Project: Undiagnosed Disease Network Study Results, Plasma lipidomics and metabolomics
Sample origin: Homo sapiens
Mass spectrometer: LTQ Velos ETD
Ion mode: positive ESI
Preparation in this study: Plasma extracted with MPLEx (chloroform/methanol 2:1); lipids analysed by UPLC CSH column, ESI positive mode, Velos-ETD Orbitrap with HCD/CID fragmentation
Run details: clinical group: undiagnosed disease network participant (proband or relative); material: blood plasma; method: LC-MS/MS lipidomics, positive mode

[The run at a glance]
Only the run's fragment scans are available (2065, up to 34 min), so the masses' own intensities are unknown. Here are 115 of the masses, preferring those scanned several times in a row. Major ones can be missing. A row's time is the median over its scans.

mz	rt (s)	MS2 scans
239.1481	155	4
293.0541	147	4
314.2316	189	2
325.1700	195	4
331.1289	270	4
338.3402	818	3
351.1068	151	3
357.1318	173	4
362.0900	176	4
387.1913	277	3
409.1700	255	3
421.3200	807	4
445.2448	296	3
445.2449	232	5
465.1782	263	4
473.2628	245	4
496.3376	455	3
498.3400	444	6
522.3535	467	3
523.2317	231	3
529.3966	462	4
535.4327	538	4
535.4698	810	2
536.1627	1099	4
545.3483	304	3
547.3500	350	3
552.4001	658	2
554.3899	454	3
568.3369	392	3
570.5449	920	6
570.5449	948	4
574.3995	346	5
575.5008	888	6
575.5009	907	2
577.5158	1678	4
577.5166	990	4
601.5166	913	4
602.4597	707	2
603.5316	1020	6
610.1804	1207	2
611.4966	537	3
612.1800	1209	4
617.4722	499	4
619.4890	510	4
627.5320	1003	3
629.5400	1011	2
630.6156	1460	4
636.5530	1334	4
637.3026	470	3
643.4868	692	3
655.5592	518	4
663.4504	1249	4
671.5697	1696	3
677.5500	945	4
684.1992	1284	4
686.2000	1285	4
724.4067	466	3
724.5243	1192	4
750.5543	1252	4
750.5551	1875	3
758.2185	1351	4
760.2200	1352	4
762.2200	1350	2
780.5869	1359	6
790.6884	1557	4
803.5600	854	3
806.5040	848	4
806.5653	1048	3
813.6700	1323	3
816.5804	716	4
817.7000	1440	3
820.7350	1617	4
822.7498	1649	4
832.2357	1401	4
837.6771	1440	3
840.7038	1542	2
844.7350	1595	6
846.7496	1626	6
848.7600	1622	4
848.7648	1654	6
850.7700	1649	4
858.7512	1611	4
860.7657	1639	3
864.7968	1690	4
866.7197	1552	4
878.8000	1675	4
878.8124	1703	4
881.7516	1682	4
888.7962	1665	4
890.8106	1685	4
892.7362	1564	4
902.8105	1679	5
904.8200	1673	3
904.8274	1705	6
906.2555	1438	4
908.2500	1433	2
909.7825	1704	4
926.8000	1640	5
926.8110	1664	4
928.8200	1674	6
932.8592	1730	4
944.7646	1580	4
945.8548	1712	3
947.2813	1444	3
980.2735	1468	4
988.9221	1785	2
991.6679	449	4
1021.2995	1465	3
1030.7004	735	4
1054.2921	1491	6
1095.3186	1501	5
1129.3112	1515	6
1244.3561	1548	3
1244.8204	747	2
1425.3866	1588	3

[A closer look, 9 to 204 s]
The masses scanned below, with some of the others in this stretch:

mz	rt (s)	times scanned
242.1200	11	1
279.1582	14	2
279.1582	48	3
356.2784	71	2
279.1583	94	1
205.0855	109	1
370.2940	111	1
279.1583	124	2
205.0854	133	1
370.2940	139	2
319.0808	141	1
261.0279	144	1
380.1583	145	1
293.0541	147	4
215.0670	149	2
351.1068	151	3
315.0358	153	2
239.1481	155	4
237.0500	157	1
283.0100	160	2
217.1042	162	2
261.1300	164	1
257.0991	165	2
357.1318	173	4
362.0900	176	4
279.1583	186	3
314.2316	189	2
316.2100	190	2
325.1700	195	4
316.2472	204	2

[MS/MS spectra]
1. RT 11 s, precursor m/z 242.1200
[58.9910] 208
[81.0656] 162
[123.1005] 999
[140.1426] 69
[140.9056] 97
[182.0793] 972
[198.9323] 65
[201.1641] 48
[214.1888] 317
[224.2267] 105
Best ion formula, uncertain: C12H20NO2S+. This scan alone may not settle the call. Much of the strong signal is not assigned to this ion.

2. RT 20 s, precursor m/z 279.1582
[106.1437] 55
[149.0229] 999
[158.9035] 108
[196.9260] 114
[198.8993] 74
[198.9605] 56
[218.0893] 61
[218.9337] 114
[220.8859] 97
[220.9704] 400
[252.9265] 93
Ion C16H23O4+, likely [M+H]+ of C16H22O4; structure open. This scan alone may not settle the call. Confidence 0.71.
Possible structures for C16H22O4 [M+H]+ (probability):
  0.22 Diisobutyl phthalate, CC(C)COC(=O)c1ccccc1C(=O)OCC(C)C
  0.03 Octyl hydrogen phthalate, CCCCCCCCOC(=O)c1ccccc1C(=O)O
  0.75 something else
Annotated peaks:
  149.0229 = C8H5O3+

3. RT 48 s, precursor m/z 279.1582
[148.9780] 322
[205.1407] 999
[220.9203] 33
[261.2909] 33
Best ion formula, uncertain: C16H23O4+. This scan alone may not settle the call. Much of the strong signal is not assigned to this ion.

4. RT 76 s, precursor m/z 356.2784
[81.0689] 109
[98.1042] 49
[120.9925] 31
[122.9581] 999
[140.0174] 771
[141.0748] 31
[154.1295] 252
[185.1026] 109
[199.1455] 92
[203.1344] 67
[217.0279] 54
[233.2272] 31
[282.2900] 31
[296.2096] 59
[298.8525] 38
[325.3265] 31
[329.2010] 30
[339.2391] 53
Best ion formula, uncertain: C20H38NO4+. This scan alone may not settle the call. Much of the strong signal is not assigned to this ion.

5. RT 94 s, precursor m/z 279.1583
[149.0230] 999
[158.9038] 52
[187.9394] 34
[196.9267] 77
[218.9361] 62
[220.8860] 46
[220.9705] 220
Ion C16H23O4+, likely [M+H]+ of C16H22O4; structure open. Confidence 0.94.
Annotated peaks:
  149.0230 = C8H5O3+

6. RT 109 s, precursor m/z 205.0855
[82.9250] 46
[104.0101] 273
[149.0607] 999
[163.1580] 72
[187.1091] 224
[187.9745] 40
Best ion formula, uncertain: C12H13O3+. This scan alone may not settle the call.

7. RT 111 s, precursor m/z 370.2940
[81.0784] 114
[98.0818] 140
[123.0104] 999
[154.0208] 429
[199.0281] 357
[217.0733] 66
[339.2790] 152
Best ion formula, uncertain: C21H40NO4+. This scan alone may not settle the call.

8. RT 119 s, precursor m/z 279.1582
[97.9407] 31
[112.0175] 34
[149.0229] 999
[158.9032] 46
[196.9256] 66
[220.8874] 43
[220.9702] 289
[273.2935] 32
Ion C16H23O4+, likely [M+H]+ of C16H22O4; structure open. This scan alone may not settle the call. Confidence 0.74.
Possible structures for C16H22O4 [M+H]+ (probability):
  0.22 Dibutyl phthalate, CCCCOC(=O)c1ccccc1C(=O)OCCCC
  0.06 Diisobutyl phthalate, CC(C)COC(=O)c1ccccc1C(=O)OCC(C)C
  0.05 Octyl hydrogen phthalate, CCCCCCCCOC(=O)c1ccccc1C(=O)O
  0.67 something else
Annotated peaks:
  149.0229 = C8H5O3+

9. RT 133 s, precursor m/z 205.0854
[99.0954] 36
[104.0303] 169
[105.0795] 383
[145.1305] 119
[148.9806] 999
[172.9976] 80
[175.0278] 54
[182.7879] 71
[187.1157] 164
Best ion formula, uncertain: C12H13O3+. This scan alone may not settle the call. Much of the strong signal is not assigned to this ion.

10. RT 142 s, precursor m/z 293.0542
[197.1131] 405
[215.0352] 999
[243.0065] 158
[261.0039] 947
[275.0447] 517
Likely inorganic or metal-containing ion. This scan alone may not settle the call. Confidence 0.78.

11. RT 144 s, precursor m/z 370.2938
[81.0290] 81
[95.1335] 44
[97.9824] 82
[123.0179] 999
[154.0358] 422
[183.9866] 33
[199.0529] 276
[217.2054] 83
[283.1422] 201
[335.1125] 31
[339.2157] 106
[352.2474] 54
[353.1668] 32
Best ion formula, uncertain: C21H40NO4+. This scan alone may not settle the call. Much of the strong signal is not assigned to this ion.

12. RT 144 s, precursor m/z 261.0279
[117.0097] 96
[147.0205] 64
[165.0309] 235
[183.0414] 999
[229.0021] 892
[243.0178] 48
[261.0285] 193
Likely metal adduct ion. Confidence 0.72.

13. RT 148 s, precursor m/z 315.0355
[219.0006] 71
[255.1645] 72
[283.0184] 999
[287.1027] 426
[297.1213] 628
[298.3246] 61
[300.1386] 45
Likely inorganic or metal-containing ion. This scan alone may not settle the call. Confidence 0.78.

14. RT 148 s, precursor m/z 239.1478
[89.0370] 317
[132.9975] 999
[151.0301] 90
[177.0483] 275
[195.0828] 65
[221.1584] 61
Composition C10H23O6+; not identified further. This scan alone may not settle the call. Much of the strong signal is not assigned to this ion.

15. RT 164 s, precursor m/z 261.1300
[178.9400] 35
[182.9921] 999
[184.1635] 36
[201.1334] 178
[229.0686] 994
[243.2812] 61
Composition C10H22NaO6+; not identified further. This ion alone may not settle the call. Much of the strong signal is not assigned to this ion.

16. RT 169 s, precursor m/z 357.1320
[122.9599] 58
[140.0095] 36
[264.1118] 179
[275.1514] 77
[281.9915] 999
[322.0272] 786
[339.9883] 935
Best ion formula, uncertain: C12H25N2O8S+. This scan alone may not settle the call. Much of the strong signal is not assigned to this ion.

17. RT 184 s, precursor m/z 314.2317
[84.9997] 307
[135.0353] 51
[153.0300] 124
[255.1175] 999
Best ion formula, uncertain: C17H32NO4+. This scan alone may not settle the call. Much of the strong signal is not assigned to this ion.

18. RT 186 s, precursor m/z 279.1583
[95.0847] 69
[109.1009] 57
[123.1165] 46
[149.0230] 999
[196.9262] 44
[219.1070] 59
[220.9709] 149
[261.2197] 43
Ion C16H23O4+, likely [M+H]+ of C16H22O4; structure open. Confidence 0.93.
Annotated peaks:
  95.0847 = C7H11+
  109.1009 = C8H13+
  123.1165 = C9H15+
  149.0230 = C8H5O3+

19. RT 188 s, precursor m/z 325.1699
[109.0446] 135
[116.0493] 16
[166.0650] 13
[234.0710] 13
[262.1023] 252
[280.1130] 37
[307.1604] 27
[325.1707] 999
Citalopram, C20H21FN2O, [M+H]+, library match (level 2). SMILES CN(C)CCCC1(c2ccc(F)cc2)OCc2cc(C#N)ccc21.
Annotated peaks:
  109.0446 = C7H6F+ fluorobenzyl
  262.1023 = C18H13FN+
  280.1130 = C18H15FNO+ (C2H7N lost)
  307.1604 = C20H20FN2+ (H2O lost)
  325.1707 = C20H22FN2O+ (precursor)

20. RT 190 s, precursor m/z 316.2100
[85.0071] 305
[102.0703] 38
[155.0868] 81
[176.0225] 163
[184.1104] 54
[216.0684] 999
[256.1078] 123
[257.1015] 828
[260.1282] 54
Best ion formula, uncertain: C16H30NO5+. This scan alone may not settle the call. Much of the strong signal is not assigned to this ion.

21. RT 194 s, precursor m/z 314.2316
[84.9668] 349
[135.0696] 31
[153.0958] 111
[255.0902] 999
Composition C17H32NO4+; not identified further. This scan alone may not settle the call. Much of the strong signal is not assigned to this ion.

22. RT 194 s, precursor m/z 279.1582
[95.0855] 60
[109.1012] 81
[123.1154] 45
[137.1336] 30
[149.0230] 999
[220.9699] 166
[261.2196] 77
Ion C16H23O4+, likely [M+H]+ of C16H22O4; structure open. Confidence 0.93.
Annotated peaks:
  95.0855 = C7H11+
  109.1012 = C8H13+
  149.0230 = C8H5O3+

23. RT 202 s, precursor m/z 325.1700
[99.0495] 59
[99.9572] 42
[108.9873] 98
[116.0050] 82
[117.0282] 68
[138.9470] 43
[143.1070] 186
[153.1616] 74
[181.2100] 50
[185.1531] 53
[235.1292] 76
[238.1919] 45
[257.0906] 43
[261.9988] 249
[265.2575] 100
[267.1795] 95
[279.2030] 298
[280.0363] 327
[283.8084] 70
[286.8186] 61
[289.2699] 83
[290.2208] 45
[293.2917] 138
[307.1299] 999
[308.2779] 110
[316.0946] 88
Composition C20H22FN2O+; not identified further. This scan alone may not settle the call. Much of the strong signal is not assigned to this ion.

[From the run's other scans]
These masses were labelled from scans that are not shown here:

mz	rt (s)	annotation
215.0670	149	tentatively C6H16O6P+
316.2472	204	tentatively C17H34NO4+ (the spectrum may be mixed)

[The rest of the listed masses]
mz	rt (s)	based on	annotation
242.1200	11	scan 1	tentatively C12H20NO2S+ (the spectrum may be mixed)
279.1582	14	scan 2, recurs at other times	probably C16H22O4 [M+H]+ (perhaps background, or a peak's tail)
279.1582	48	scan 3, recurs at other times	tentatively C16H23O4+ (the spectrum may be mixed) (perhaps background, or a peak's tail)
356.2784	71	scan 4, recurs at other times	tentatively C20H38NO4+ (the spectrum may be mixed) (perhaps background, or a peak's tail)
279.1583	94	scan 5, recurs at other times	probably C16H22O4 [M+H]+ (perhaps background, or a peak's tail)
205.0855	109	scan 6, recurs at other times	tentatively C12H13O3+ (perhaps background, or a peak's tail)
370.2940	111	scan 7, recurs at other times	tentatively C21H40NO4+ (perhaps background, or a peak's tail)
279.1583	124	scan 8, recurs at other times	probably C16H22O4 [M+H]+ (perhaps background, or a peak's tail)
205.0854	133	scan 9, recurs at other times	tentatively C12H13O3+ (the spectrum may be mixed) (perhaps background, or a peak's tail)
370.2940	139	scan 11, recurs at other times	tentatively C21H40NO4+ (the spectrum may be mixed) (perhaps background, or a peak's tail)
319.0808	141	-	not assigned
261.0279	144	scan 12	probably a metal adduct ion
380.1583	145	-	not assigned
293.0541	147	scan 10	probably an inorganic or metal-containing ion
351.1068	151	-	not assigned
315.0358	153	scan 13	probably an inorganic or metal-containing ion
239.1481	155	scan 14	probably C10H23O6+ (the spectrum may be mixed)
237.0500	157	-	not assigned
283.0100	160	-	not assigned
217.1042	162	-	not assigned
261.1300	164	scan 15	probably C10H22NaO6+ (the spectrum may be mixed)
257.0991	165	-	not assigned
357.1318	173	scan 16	tentatively C12H25N2O8S+ (the spectrum may be mixed)
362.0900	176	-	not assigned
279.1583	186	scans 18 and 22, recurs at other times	probably C16H22O4 [M+H]+ (perhaps background, or a peak's tail)
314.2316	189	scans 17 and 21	tentatively C17H32NO4+ (the spectrum may be mixed)
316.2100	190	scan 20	tentatively C16H30NO5+ (the spectrum may be mixed)
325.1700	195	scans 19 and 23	putatively Citalopram, C20H21FN2O [M+H]+